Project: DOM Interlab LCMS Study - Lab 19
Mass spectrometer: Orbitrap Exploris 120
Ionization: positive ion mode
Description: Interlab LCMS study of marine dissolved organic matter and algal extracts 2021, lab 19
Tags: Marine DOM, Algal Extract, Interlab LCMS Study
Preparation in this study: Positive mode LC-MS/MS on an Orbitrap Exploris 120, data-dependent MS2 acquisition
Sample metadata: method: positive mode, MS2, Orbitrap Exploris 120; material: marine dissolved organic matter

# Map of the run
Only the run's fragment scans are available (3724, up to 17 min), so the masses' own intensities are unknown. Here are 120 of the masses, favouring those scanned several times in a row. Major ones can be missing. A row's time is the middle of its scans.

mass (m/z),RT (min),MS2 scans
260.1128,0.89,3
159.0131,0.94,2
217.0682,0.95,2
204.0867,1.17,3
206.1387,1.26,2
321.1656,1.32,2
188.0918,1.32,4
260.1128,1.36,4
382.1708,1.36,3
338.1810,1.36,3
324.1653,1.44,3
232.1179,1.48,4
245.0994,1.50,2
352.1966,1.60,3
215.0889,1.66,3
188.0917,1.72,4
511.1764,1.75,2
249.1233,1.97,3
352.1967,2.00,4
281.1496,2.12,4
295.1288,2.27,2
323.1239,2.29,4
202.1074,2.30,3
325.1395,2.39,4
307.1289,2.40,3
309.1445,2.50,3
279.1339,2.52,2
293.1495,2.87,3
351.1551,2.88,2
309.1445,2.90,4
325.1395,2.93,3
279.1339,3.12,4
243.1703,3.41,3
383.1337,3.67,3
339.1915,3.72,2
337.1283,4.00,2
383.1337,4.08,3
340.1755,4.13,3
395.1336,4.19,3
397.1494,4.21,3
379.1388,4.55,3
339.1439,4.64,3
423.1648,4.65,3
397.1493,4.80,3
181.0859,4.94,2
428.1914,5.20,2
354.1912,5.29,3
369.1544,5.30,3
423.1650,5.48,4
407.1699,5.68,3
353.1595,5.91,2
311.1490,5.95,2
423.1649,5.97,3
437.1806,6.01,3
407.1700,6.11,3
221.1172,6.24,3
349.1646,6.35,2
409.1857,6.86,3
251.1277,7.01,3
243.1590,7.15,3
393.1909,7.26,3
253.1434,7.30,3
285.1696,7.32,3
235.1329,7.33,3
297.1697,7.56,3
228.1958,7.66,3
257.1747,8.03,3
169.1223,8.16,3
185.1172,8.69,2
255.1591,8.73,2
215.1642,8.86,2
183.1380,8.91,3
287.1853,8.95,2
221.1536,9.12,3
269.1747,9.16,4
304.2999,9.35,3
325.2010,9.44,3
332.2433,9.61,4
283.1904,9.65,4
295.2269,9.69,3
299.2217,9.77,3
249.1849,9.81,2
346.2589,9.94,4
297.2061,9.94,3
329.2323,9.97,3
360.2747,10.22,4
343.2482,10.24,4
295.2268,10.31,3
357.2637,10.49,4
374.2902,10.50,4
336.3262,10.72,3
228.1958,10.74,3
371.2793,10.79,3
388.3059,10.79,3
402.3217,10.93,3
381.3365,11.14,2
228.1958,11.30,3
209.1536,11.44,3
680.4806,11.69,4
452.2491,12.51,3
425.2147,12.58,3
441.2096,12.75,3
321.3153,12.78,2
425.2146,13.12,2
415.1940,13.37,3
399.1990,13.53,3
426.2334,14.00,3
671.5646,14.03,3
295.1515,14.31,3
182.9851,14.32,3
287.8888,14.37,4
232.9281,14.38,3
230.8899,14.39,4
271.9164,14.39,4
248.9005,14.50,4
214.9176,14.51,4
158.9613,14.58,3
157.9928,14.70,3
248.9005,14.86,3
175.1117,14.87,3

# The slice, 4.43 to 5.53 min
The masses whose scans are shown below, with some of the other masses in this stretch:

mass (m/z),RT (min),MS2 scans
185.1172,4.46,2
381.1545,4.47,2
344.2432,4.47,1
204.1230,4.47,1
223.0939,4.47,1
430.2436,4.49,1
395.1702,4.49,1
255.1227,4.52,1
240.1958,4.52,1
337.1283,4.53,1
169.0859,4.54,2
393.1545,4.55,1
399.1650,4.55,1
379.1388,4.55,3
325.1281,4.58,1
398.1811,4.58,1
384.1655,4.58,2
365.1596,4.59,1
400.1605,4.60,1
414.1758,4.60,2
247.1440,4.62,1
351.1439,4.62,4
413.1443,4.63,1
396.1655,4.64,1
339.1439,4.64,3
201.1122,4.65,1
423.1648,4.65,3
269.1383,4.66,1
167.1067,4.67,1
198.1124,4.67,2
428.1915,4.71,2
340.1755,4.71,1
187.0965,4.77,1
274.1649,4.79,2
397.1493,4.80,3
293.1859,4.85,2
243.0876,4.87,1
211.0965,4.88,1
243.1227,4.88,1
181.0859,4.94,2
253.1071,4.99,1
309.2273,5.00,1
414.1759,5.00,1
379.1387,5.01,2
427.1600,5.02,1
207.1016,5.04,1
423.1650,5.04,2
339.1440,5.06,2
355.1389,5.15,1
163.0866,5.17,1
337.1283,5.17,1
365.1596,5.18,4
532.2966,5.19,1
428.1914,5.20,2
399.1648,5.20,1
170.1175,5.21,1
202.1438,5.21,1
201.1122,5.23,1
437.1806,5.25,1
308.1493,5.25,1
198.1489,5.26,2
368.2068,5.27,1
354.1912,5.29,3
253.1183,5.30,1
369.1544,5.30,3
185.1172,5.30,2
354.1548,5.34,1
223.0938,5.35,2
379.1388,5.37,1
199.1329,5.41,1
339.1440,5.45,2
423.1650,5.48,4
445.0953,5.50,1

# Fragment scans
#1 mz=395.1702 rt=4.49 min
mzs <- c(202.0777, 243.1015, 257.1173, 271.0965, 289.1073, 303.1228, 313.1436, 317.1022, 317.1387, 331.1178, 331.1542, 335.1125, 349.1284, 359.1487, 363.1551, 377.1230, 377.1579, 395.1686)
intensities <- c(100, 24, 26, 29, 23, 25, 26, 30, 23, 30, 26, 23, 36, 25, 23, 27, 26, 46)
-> Ion C20H27O8+, likely [M+H]+ of C20H26O8; structure open.
Annotated peaks:
395.1686 C20H27O8+ (precursor)
359.1487 C20H23O6+ (loss of 2 H2O)
349.1284 C18H21O7+ (loss of C2H6O)
335.1125 C17H19O7+ (loss of C3H8O)
331.1542 C19H23O5+ (loss of CH2O2 + H2O)
331.1178 C18H19O6+
317.1387 C18H21O5+ (loss of C2H6O3)
317.1022 C17H17O6+
313.1436 C19H21O4+
303.1228 C17H19O5+ (loss of C3H8O3)
289.1073 C16H17O5+
257.1173 C16H17O3+
243.1015 C15H15O3+

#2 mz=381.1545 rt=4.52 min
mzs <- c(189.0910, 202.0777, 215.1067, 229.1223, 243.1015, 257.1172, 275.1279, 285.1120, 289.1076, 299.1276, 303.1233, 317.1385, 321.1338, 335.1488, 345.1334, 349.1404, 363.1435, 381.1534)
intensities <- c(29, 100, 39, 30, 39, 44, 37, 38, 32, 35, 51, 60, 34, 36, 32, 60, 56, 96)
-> Ion C19H25O8+, likely [M+H]+ of C19H24O8; structure open.
Annotated peaks:
381.1534 C19H25O8+ (precursor)
363.1435 C19H23O7+ (loss of H2O)
345.1334 C19H21O6+ (loss of 2 H2O)
335.1488 C18H23O6+ (loss of CH2O2)
321.1338 C17H21O6+ (loss of C2H4O2)
317.1385 C18H21O5+ (loss of CH2O2 + H2O)
303.1233 C17H19O5+ (loss of C2H6O3)
299.1276 C18H19O4+
289.1076 C16H17O5+ (loss of C3H8O3)
285.1120 C17H17O4+
275.1279 C16H19O4+
257.1172 C16H17O3+
243.1015 C15H15O3+
229.1223 C15H17O2+
215.1067 C14H15O2+
189.0910 C12H13O2+

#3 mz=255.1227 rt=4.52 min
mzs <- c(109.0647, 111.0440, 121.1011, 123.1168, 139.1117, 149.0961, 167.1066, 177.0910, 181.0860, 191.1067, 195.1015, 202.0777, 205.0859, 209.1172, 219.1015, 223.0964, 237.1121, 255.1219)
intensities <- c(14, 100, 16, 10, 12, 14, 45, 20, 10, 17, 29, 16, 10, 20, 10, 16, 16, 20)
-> Ion C13H19O5+, likely [M+H]+ of C13H18O5; structure open.
Annotated peaks:
255.1219 C13H19O5+ (precursor)
237.1121 C13H17O4+ (loss of H2O)
223.0964 C12H15O4+ (loss of CH4O)
219.1015 C13H15O3+ (loss of 2 H2O)
209.1172 C12H17O3+ (loss of CH2O2)
205.0859 C12H13O3+
195.1015 C11H15O3+ (loss of C2H4O2)
191.1067 C12H15O2+ (loss of CH2O2 + H2O)
181.0860 C10H13O3+ (loss of C3H6O2)
177.0910 C11H13O2+ (loss of C2H6O3)
167.1066 C10H15O2+ (loss of C3H4O3)
149.0961 C10H13O+
139.1117 C9H15O+
123.1168 C9H15+
111.0440 C6H7O2+
109.0647 C7H9O+
Chance of each structure for C13H18O5 [M+H]+:
CC(=O)C(CC(=O)O)C1=C(O)CC(C)(C)CC1=O: 0.13
something else: 0.87

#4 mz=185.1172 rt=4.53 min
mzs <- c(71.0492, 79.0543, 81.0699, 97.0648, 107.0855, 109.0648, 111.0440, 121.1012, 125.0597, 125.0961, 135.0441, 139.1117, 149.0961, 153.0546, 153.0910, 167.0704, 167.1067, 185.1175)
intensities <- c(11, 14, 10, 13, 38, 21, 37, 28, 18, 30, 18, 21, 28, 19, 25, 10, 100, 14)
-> The ion is C10H17O3+.
Annotated peaks:
185.1175 C10H17O3+ (precursor)
167.1067 C10H15O2+ (loss of H2O)
153.0910 C9H13O2+ (loss of CH4O)
149.0961 C10H13O+ (loss of 2 H2O)
139.1117 C9H15O+ (loss of CH2O2)
125.0961 C8H13O+ (loss of C2H4O2)
125.0597 C7H9O2+ (loss of C3H8O)
111.0440 C6H7O2+ (loss of C4H10O)
109.0648 C7H9O+ (loss of C3H8O2)
107.0855 C8H11+ (loss of C2H6O3)
97.0648 C6H9O+ (loss of C4H8O2)
81.0699 C6H9+
79.0543 C6H7+
71.0492 C4H7O+

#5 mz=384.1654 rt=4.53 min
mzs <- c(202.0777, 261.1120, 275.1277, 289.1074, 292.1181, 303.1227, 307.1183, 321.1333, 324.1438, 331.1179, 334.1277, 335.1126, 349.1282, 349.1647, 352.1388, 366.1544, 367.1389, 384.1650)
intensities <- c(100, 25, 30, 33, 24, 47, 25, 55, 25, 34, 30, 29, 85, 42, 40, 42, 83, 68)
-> The ion is C18H26NO8+.
Annotated peaks:
384.1650 C18H26NO8+ (precursor)
367.1389 C18H23O8+ (loss of NH3)
366.1544 C18H24NO7+ (loss of H2O)
352.1388 C17H22NO7+ (loss of CH4O)
349.1282 C18H21O7+ (loss of H2O + NH3)
335.1126 C17H19O7+
334.1277 C17H20NO6+
331.1179 C18H19O6+ (loss of 2 H2O + NH3)
324.1438 C16H22NO6+ (loss of C2H4O2)
321.1333 C17H21O6+ (loss of CH5NO2)
307.1183 C16H19O6+ (loss of C2H7NO2)
303.1227 C17H19O5+
292.1181 C15H18NO5+ (loss of C3H8O3)
289.1074 C16H17O5+
275.1277 C16H19O4+
261.1120 C15H17O4+

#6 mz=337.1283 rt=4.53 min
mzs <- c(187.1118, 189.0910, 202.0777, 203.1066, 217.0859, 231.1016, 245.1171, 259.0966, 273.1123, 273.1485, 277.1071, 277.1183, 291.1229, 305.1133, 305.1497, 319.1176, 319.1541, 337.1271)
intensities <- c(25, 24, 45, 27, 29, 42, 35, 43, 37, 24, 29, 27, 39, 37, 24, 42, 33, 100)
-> The ion is C17H21O7+.
Annotated peaks:
337.1271 C17H21O7+ (precursor)
319.1176 C17H19O6+ (loss of H2O)
291.1229 C16H19O5+ (loss of CH2O2)
277.1071 C15H17O5+ (loss of C2H4O2)
273.1123 C16H17O4+ (loss of CH2O2 + H2O)
259.0966 C15H15O4+ (loss of C2H6O3)
245.1171 C15H17O3+ (loss of C2H4O4)
231.1016 C14H15O3+
217.0859 C13H13O3+
203.1066 C13H15O2+
189.0910 C12H13O2+
187.1118 C13H15O+

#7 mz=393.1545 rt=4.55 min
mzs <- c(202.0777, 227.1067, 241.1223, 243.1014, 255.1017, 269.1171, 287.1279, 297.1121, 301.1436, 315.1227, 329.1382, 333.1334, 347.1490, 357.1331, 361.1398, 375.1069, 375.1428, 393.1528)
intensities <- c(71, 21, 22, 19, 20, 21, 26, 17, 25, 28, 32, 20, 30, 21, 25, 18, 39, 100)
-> The ion is C20H25O8+.
Annotated peaks:
393.1528 C20H25O8+ (precursor)
375.1428 C20H23O7+ (loss of H2O)
357.1331 C20H21O6+ (loss of 2 H2O)
347.1490 C19H23O6+ (loss of CH2O2)
333.1334 C18H21O6+ (loss of C2H4O2)
329.1382 C19H21O5+ (loss of CH2O2 + H2O)
315.1227 C18H19O5+ (loss of C2H6O3)
301.1436 C18H21O4+ (loss of C2H4O4)
297.1121 C18H17O4+
287.1279 C17H19O4+
269.1171 C17H17O3+
255.1017 C16H15O3+
243.1014 C15H15O3+
241.1223 C16H17O2+
227.1067 C15H15O2+

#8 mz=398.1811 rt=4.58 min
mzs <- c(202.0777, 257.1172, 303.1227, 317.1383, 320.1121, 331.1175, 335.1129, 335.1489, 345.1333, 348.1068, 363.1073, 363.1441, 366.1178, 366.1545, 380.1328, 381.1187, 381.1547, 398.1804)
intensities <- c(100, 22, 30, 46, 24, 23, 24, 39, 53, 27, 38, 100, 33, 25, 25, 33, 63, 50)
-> The ion is C19H28NO8+.
Annotated peaks:
398.1804 C19H28NO8+ (precursor)
381.1547 C19H25O8+ (loss of NH3)
366.1545 C18H24NO7+ (loss of CH4O)
363.1441 C19H23O7+ (loss of H2O + NH3)
345.1333 C19H21O6+ (loss of 2 H2O + NH3)
335.1489 C18H23O6+ (loss of CH5NO2)
335.1129 C17H19O7+
331.1175 C18H19O6+
320.1121 C16H18NO6+
317.1383 C18H21O5+
303.1227 C17H19O5+
257.1172 C16H17O3+

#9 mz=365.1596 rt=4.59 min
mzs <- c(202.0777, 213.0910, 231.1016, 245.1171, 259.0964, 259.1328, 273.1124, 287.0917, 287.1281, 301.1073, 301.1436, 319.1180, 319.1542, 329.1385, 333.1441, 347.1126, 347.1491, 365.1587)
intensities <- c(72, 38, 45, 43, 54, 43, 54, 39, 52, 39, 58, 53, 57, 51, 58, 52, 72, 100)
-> Ion C19H25O7+, likely [M+H]+ of C19H24O7; structure open.
Annotated peaks:
365.1587 C19H25O7+ (precursor)
347.1491 C19H23O6+ (loss of H2O)
329.1385 C19H21O5+ (loss of 2 H2O)
319.1542 C18H23O5+ (loss of CH2O2)
319.1180 C17H19O6+ (loss of C2H6O)
301.1436 C18H21O4+ (loss of CH2O2 + H2O)
301.1073 C17H17O5+
287.1281 C17H19O4+ (loss of C2H6O3)
287.0917 C16H15O5+
273.1124 C16H17O4+ (loss of C3H8O3)
259.1328 C16H19O3+
259.0964 C15H15O4+
245.1171 C15H17O3+
231.1016 C14H15O3+
213.0910 C14H13O2+

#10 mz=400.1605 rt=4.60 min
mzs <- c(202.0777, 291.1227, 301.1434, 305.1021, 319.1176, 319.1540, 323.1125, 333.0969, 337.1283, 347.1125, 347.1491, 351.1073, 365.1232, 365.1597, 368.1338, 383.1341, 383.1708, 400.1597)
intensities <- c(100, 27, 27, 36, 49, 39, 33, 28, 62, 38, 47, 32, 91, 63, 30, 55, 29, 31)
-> The ion is C18H26NO9+.
Annotated peaks:
400.1597 C18H26NO9+ (precursor)
383.1341 C18H23O9+ (loss of NH3)
368.1338 C17H22NO8+ (loss of CH4O)
365.1232 C18H21O8+ (loss of H2O + NH3)
351.1073 C17H19O8+
347.1125 C18H19O7+ (loss of 2 H2O + NH3)
337.1283 C17H21O7+ (loss of CH5NO2)
333.0969 C17H17O7+
323.1125 C16H19O7+ (loss of C2H7NO2)
319.1176 C17H19O6+
305.1021 C16H17O6+
291.1227 C16H19O5+

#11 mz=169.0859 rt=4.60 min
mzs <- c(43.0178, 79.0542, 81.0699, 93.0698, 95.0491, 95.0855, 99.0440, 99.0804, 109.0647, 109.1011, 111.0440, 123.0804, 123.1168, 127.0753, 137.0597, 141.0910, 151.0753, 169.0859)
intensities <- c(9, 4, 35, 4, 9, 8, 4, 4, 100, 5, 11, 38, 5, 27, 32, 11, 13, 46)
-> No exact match. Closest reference: Vanylglycol, COc1cc(C(O)CO)ccc1O ([M+H-H2O]+ 167.0703), shifted by +2.0157 (+H2). Ion formula C9H13O3+. Treat the relationship as a lead only.
Annotated peaks:
169.0859 C9H13O3+ (precursor)
151.0753 C9H11O2+ (loss of H2O)
141.0910 C8H13O2+ (loss of CO)
137.0597 C8H9O2+ (loss of CH4O)
127.0753 C7H11O2+ (loss of C2H2O)
111.0440 C6H7O2+ (loss of C3H6O)
109.0647 C7H9O+ (loss of C2H4O2)
99.0804 C6H11O+ (loss of C3H2O2)
95.0855 C7H11+ (loss of C2H2O3)
95.0491 C6H7O+ (loss of C3H6O2)
93.0698 C7H9+ (loss of C2H4O3)
81.0699 C6H9+ (loss of C3H4O3)
79.0542 C6H7+ (loss of C3H6O3)

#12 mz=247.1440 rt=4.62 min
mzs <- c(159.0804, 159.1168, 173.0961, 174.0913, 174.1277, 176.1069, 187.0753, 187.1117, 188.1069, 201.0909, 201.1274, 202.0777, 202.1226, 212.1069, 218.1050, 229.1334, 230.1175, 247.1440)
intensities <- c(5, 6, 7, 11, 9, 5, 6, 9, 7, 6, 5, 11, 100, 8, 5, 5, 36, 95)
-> The ion is C14H19N2O2+.
Annotated peaks:
247.1440 C14H19N2O2+ (precursor)
230.1175 C14H16NO2+ (loss of NH3)
229.1334 C14H17N2O+ (loss of H2O)
212.1069 C14H14NO+ (loss of H2O + NH3)
202.1226 C13H16NO+ (loss of CH3NO)
201.0909 C13H13O2+ (loss of CH6N2)
188.1069 C12H14NO+ (loss of C2H5NO)
187.1117 C13H15O+ (loss of CH4N2O)
187.0753 C12H11O2+ (loss of C2H8N2)
176.1069 C11H14NO+ (loss of C3H5NO)
174.1277 C12H16N+ (loss of C2H3NO2)
174.0913 C11H12NO+ (loss of C3H7NO)
173.0961 C12H13O+ (loss of C2H6N2O)
159.1168 C12H15+ (loss of C2H4N2O2)
159.0804 C11H11O+ (loss of C3H8N2O)

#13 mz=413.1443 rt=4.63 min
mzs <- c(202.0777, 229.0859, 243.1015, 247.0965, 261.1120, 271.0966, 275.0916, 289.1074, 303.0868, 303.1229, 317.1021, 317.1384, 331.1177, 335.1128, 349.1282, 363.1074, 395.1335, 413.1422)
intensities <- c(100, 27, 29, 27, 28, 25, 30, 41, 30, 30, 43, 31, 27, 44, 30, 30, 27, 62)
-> Ion C19H25O10+, likely [M+H]+ of C19H24O10; structure open.
Annotated peaks:
413.1422 C19H25O10+ (precursor)
395.1335 C19H23O9+ (loss of H2O)
363.1074 C18H19O8+
349.1282 C18H21O7+ (loss of CH2O2 + H2O)
335.1128 C17H19O7+ (loss of C2H6O3)
331.1177 C18H19O6+
317.1384 C18H21O5+ (loss of CH4O5)
317.1021 C17H17O6+
303.1229 C17H19O5+
303.0868 C16H15O6+
289.1074 C16H17O5+
275.0916 C15H15O5+
271.0966 C16H15O4+
261.1120 C15H17O4+
247.0965 C14H15O4+
243.1015 C15H15O3+
229.0859 C14H13O3+

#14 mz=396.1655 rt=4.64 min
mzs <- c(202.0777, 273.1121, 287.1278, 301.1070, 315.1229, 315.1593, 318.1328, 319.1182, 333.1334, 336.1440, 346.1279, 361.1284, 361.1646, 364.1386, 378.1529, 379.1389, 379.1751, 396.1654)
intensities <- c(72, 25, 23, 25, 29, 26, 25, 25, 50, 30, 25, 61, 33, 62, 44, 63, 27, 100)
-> The ion is C19H26NO8+.
Annotated peaks:
396.1654 C19H26NO8+ (precursor)
379.1389 C19H23O8+ (loss of NH3)
364.1386 C18H22NO7+ (loss of CH4O)
361.1284 C19H21O7+ (loss of H2O + NH3)
346.1279 C18H20NO6+
336.1440 C17H22NO6+ (loss of C2H4O2)
333.1334 C18H21O6+ (loss of CH5NO2)
319.1182 C17H19O6+ (loss of C2H7NO2)
318.1328 C17H20NO5+ (loss of C2H6O3)
315.1229 C18H19O5+
301.1070 C17H17O5+
287.1278 C17H19O4+
273.1121 C16H17O4+

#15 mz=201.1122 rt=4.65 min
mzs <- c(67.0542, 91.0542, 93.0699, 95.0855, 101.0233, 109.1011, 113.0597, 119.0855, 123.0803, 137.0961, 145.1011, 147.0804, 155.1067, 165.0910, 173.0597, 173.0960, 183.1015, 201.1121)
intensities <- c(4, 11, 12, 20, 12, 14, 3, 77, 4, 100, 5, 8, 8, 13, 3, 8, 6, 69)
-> The ion is C10H17O4+.
Annotated peaks:
201.1121 C10H17O4+ (precursor)
183.1015 C10H15O3+ (loss of H2O)
165.0910 C10H13O2+ (loss of 2 H2O)
155.1067 C9H15O2+ (loss of CH2O2)
147.0804 C10H11O+ (loss of 3 H2O)
119.0855 C9H11+
109.1011 C8H13+ (loss of C2H4O4)
101.0233 C4H5O3+
95.0855 C7H11+
93.0699 C7H9+
91.0542 C7H7+
67.0542 C5H7+

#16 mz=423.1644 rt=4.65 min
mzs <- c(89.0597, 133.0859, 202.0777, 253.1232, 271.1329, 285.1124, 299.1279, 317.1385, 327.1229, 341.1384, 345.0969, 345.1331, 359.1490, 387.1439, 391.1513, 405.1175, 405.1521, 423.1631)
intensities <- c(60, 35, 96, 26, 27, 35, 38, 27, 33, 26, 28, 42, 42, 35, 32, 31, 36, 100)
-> Ion C21H27O9+, likely [M+H]+ of C21H26O9; structure open.
Annotated peaks:
423.1631 C21H27O9+ (precursor)
387.1439 C21H23O7+ (loss of 2 H2O)
359.1490 C20H23O6+ (loss of CH2O2 + H2O)
345.1331 C19H21O6+ (loss of C2H6O3)
345.0969 C18H17O7+
341.1384 C20H21O5+
327.1229 C19H19O5+
317.1385 C18H21O5+
299.1279 C18H19O4+
285.1124 C17H17O4+
271.1329 C17H19O3+
253.1232 C17H17O2+
133.0859 C6H13O3+
89.0597 C4H9O2+

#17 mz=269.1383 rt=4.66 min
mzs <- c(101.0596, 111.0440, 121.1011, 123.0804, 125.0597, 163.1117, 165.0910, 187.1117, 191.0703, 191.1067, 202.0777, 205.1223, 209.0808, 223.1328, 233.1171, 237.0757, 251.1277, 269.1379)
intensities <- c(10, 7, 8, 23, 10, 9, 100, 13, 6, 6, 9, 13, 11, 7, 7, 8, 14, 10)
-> The ion is C14H21O5+.
Annotated peaks:
269.1379 C14H21O5+ (precursor)
251.1277 C14H19O4+ (loss of H2O)
233.1171 C14H17O3+ (loss of 2 H2O)
223.1328 C13H19O3+ (loss of CH2O2)
209.0808 C11H13O4+ (loss of C3H8O)
205.1223 C13H17O2+ (loss of CH2O2 + H2O)
191.1067 C12H15O2+ (loss of C2H6O3)
191.0703 C11H11O3+
187.1117 C13H15O+
165.0910 C10H13O2+
163.1117 C11H15O+
125.0597 C7H9O2+
111.0440 C6H7O2+
101.0596 C5H9O2+

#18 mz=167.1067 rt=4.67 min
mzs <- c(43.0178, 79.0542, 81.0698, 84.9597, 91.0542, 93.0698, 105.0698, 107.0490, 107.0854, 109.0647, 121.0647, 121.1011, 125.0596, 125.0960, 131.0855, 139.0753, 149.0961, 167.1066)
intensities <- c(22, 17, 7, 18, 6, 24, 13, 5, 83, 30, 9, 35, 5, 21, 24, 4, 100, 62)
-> The ion is C10H15O2+.
Annotated peaks:
167.1066 C10H15O2+ (precursor)
149.0961 C10H13O+ (loss of H2O)
139.0753 C8H11O2+ (loss of C2H4)
131.0855 C10H11+ (loss of 2 H2O)
125.0960 C8H13O+ (loss of C2H2O)
125.0596 C7H9O2+ (loss of C3H6)
121.0647 C8H9O+ (loss of C2H6O)
109.0647 C7H9O+ (loss of C3H6O)
107.0854 C8H11+ (loss of C2H4O2)
107.0490 C7H7O+ (loss of C3H8O)
105.0698 C8H9+ (loss of C2H6O2)
93.0698 C7H9+ (loss of C3H6O2)
91.0542 C7H7+ (loss of C3H8O2)
81.0698 C6H9+ (loss of C4H6O2)
79.0542 C6H7+ (loss of C4H8O2)
43.0178 C2H3O+

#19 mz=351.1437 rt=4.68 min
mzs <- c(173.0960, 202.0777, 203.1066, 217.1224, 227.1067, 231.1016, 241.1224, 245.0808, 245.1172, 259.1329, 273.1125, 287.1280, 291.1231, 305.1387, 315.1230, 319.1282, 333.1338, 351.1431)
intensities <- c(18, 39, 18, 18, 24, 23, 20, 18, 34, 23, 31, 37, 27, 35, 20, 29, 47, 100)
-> The ion is C18H23O7+.
Annotated peaks:
351.1431 C18H23O7+ (precursor)
333.1338 C18H21O6+ (loss of H2O)
315.1230 C18H19O5+ (loss of 2 H2O)
305.1387 C17H21O5+ (loss of CH2O2)
291.1231 C16H19O5+ (loss of C2H4O2)
287.1280 C17H19O4+ (loss of CH2O2 + H2O)
273.1125 C16H17O4+ (loss of C2H6O3)
259.1329 C16H19O3+ (loss of C2H4O4)
245.1172 C15H17O3+
245.0808 C14H13O4+
241.1224 C16H17O2+
231.1016 C14H15O3+
227.1067 C15H15O2+
217.1224 C14H17O2+
203.1066 C13H15O2+
173.0960 C12H13O+

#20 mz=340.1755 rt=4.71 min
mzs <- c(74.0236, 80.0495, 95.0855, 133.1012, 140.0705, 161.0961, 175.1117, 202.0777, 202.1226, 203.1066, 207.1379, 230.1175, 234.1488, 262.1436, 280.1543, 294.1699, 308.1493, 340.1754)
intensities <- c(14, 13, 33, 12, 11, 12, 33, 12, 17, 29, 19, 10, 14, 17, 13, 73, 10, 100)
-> Ion C17H26NO6+, likely [M+H]+ of C17H25NO6; structure open.
Annotated peaks:
340.1754 C17H26NO6+ (precursor)
308.1493 C16H22NO5+ (loss of CH4O)
294.1699 C16H24NO4+ (loss of CH2O2)
280.1543 C15H22NO4+ (loss of C2H4O2)
262.1436 C15H20NO3+ (loss of C2H6O3)
234.1488 C14H20NO2+
230.1175 C14H16NO2+
207.1379 C13H19O2+
203.1066 C13H15O2+
202.1226 C13H16NO+
175.1117 C12H15O+
161.0961 C11H13O+
140.0705 C7H10NO2+
133.1012 C10H13+
95.0855 C7H11+
80.0495 C5H6N+
74.0236 C2H4NO2+

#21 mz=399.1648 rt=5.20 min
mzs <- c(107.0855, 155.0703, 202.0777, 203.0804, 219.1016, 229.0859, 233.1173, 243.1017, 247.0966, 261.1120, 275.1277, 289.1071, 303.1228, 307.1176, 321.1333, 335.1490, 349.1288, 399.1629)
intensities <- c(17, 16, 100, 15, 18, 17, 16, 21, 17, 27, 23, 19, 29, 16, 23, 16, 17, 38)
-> Tentative composition C19H27O9+.
Annotated peaks:
399.1629 C19H27O9+ (precursor)
349.1288 C18H21O7+
335.1490 C18H23O6+ (loss of CH2O2 + H2O)
321.1333 C17H21O6+ (loss of C2H6O3)
307.1176 C16H19O6+ (loss of C3H8O3)
303.1228 C17H19O5+
289.1071 C16H17O5+
275.1277 C16H19O4+
261.1120 C15H17O4+
247.0966 C14H15O4+
233.1173 C14H17O3+
219.1016 C13H15O3+
155.0703 C8H11O3+
107.0855 C8H11+

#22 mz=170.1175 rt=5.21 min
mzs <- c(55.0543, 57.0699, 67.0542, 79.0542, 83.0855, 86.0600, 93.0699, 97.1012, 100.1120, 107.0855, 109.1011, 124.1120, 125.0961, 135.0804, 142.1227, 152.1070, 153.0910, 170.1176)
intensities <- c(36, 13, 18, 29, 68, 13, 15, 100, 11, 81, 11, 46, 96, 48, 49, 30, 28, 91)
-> The ion is C9H16NO2+. May be an in-source fragment.
Annotated peaks:
170.1176 C9H16NO2+ (precursor)
153.0910 C9H13O2+ (loss of NH3)
152.1070 C9H14NO+ (loss of H2O)
142.1227 C8H16NO+ (loss of CO)
135.0804 C9H11O+ (loss of H2O + NH3)
125.0961 C8H13O+ (loss of CH3NO)
124.1120 C8H14N+ (loss of CH2O2)
109.1011 C8H13+ (loss of CH3NO2)
107.0855 C8H11+ (loss of CH5NO2)
100.1120 C6H14N+ (loss of C3H2O2)
97.1012 C7H13+ (loss of C2H3NO2)
93.0699 C7H9+ (loss of C2H7NO2)
86.0600 C4H8NO+ (loss of C5H8O)
83.0855 C6H11+ (loss of C3H5NO2)
79.0542 C6H7+ (loss of C3H9NO2)
67.0542 C5H7+
57.0699 C4H9+
55.0543 C4H7+

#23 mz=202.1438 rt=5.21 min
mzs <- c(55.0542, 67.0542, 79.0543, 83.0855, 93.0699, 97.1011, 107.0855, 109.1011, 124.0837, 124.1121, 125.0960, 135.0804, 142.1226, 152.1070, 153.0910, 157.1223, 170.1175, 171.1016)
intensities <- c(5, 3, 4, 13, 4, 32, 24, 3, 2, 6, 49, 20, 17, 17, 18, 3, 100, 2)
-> The ion is C10H20NO3+. Likely class: Fatty Acyls.
Annotated peaks:
170.1175 C9H16NO2+ (loss of CH4O)
153.0910 C9H13O2+
152.1070 C9H14NO+
142.1226 C8H16NO+ (loss of C2H4O2)
135.0804 C9H11O+
125.0960 C8H13O+ (loss of C2H7NO2)
124.1121 C8H14N+ (loss of C2H6O3)
107.0855 C8H11+
97.1011 C7H13+
83.0855 C6H11+
55.0542 C4H7+

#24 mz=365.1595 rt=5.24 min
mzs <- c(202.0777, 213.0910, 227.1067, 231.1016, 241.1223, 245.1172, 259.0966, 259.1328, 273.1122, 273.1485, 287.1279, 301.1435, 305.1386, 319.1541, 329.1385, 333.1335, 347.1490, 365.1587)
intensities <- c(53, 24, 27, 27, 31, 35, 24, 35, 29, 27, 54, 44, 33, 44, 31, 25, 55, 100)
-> The ion is C19H25O7+.
Annotated peaks:
365.1587 C19H25O7+ (precursor)
347.1490 C19H23O6+ (loss of H2O)
333.1335 C18H21O6+ (loss of CH4O)
329.1385 C19H21O5+ (loss of 2 H2O)
319.1541 C18H23O5+ (loss of CH2O2)
305.1386 C17H21O5+ (loss of C2H4O2)
301.1435 C18H21O4+ (loss of CH2O2 + H2O)
287.1279 C17H19O4+ (loss of C2H6O3)
273.1485 C17H21O3+ (loss of C2H4O4)
273.1122 C16H17O4+ (loss of C3H8O3)
259.1328 C16H19O3+
259.0966 C15H15O4+
245.1172 C15H17O3+
241.1223 C16H17O2+
231.1016 C14H15O3+
227.1067 C15H15O2+
213.0910 C14H13O2+

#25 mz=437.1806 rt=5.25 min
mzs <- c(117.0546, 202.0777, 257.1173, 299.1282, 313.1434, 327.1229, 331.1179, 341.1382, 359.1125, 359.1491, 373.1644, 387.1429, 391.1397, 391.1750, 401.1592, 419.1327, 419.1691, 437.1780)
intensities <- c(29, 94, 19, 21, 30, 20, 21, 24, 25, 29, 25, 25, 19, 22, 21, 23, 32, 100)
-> The ion is C22H29O9+.
Annotated peaks:
437.1780 C22H29O9+ (precursor)
419.1691 C22H27O8+ (loss of H2O)
401.1592 C22H25O7+ (loss of 2 H2O)
391.1750 C21H27O7+ (loss of CH2O2)
391.1397 C20H23O8+ (loss of C2H6O)
387.1429 C21H23O7+
373.1644 C21H25O6+ (loss of CH2O2 + H2O)
359.1491 C20H23O6+ (loss of C2H6O3)
359.1125 C19H19O7+
341.1382 C20H21O5+
331.1179 C18H19O6+
327.1229 C19H19O5+
313.1434 C19H21O4+
299.1282 C18H19O4+
257.1173 C16H17O3+
117.0546 C5H9O3+

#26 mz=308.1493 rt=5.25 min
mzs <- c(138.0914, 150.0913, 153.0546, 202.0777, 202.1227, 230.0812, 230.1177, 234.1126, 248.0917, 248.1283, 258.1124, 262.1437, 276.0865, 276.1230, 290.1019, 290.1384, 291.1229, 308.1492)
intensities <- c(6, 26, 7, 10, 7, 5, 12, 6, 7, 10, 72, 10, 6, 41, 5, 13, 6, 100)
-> Ion C16H22NO5+, likely [M+H]+ of C16H21NO5; structure open.
Annotated peaks:
308.1492 C16H22NO5+ (precursor)
291.1229 C16H19O5+ (loss of NH3)
290.1384 C16H20NO4+ (loss of H2O)
276.1230 C15H18NO4+ (loss of CH4O)
262.1437 C15H20NO3+ (loss of CH2O2)
258.1124 C15H16NO3+
248.1283 C14H18NO3+ (loss of C2H4O2)
248.0917 C13H14NO4+ (loss of C3H8O)
234.1126 C13H16NO3+ (loss of C3H6O2)
230.1177 C14H16NO2+ (loss of C2H6O3)
230.0812 C13H12NO3+
202.1227 C13H16NO+
153.0546 C8H9O3+
150.0913 C9H12NO+
138.0914 C8H12NO+

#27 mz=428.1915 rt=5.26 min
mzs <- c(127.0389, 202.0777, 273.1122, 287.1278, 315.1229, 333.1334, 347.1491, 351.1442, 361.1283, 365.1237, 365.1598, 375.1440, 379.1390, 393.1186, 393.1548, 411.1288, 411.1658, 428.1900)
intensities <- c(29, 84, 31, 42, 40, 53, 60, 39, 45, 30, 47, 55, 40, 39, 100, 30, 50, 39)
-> The ion is C20H30NO9+.
Annotated peaks:
428.1900 C20H30NO9+ (precursor)
411.1658 C20H27O9+ (loss of NH3)
393.1548 C20H25O8+ (loss of H2O + NH3)
379.1390 C19H23O8+
375.1440 C20H23O7+ (loss of 2 H2O + NH3)
365.1598 C19H25O7+ (loss of CH5NO2)
365.1237 C18H21O8+
361.1283 C19H21O7+
351.1442 C18H23O7+ (loss of C2H7NO2)
347.1491 C19H23O6+
333.1334 C18H21O6+
315.1229 C18H19O5+
287.1278 C17H19O4+
127.0389 C6H7O3+

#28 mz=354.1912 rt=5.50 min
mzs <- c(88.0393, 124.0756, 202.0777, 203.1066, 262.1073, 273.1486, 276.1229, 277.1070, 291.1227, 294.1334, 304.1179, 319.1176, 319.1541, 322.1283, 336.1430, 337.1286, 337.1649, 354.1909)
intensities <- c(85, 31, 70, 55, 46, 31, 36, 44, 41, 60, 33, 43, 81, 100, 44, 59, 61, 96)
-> Ion C18H28NO6+, likely [M+H]+ of C18H27NO6; structure open. This scan alone may not settle the call.
Annotated peaks:
354.1909 C18H28NO6+ (precursor)
337.1649 C18H25O6+ (loss of NH3)
319.1541 C18H23O5+ (loss of H2O + NH3)
294.1334 C15H20NO5+ (loss of C3H8O)
291.1227 C16H19O5+
277.1070 C15H17O5+
276.1229 C15H18NO4+
273.1486 C17H21O3+
203.1066 C13H15O2+
124.0756 C7H10NO+
88.0393 C3H6NO2+

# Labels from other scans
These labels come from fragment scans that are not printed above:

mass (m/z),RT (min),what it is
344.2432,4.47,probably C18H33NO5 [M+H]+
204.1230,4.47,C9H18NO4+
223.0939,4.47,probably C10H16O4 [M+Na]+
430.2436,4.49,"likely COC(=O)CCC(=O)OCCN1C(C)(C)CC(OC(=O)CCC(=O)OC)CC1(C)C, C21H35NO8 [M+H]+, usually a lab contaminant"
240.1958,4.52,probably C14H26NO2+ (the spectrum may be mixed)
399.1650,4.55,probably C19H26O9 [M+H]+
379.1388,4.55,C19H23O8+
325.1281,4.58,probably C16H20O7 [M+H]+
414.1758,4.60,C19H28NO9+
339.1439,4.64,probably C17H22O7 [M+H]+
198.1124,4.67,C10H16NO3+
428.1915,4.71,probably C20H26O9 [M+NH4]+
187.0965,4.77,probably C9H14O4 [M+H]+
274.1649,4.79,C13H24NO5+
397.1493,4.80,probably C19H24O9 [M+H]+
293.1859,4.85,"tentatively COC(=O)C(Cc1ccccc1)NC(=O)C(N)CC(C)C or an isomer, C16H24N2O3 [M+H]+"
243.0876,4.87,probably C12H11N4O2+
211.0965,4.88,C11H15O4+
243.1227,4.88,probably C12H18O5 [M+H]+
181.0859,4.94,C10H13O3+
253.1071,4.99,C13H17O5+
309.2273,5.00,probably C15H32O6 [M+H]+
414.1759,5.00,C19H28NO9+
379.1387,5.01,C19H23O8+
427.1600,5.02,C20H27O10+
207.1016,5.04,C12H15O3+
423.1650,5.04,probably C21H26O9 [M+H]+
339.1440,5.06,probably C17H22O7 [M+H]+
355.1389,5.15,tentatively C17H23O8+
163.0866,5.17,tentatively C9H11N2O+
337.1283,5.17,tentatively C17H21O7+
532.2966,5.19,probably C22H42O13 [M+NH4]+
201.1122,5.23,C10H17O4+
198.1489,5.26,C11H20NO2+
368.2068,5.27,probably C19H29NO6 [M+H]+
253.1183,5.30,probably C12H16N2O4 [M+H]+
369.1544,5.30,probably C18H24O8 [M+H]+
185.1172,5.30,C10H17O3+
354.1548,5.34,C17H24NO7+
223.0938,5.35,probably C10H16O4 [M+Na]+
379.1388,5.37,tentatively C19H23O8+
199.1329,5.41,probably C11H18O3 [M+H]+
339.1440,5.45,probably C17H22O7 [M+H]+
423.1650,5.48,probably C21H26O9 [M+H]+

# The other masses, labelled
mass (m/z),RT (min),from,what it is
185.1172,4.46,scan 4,C10H17O3+
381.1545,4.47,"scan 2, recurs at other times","probably C19H24O8 [M+H]+ (perhaps background, or a peak's tail)"
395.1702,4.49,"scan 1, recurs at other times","probably C20H26O8 [M+H]+ (perhaps background, or a peak's tail)"
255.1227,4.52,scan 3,probably C13H18O5 [M+H]+
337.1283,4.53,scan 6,C17H21O7+
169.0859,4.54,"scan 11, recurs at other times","C9H13O3+ (perhaps background, or a peak's tail)"
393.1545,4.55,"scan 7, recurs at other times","C20H25O8+ (perhaps background, or a peak's tail)"
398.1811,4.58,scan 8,C19H28NO8+
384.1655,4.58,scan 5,C18H26NO8+
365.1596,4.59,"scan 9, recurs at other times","probably C19H24O7 [M+H]+ (perhaps background, or a peak's tail)"
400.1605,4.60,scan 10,C18H26NO9+
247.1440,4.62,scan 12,C14H19N2O2+
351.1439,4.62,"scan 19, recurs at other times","C18H23O7+ (perhaps background, or a peak's tail)"
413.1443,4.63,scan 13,probably C19H24O10 [M+H]+
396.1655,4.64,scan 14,C19H26NO8+
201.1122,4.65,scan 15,C10H17O4+
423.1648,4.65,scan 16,probably C21H26O9 [M+H]+
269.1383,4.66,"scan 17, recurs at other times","C14H21O5+ (perhaps background, or a peak's tail)"
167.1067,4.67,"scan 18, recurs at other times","C10H15O2+ (perhaps background, or a peak's tail)"
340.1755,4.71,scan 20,probably C17H25NO6 [M+H]+
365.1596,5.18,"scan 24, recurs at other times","C19H25O7+ (perhaps background, or a peak's tail)"
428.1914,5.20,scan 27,C20H30NO9+
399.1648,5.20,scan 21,tentatively C19H27O9+
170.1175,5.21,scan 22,C9H16NO2+
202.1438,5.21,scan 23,C10H20NO3+
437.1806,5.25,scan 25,C22H29O9+
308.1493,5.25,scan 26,probably C16H21NO5 [M+H]+
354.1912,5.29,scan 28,probably C18H27NO6 [M+H]+
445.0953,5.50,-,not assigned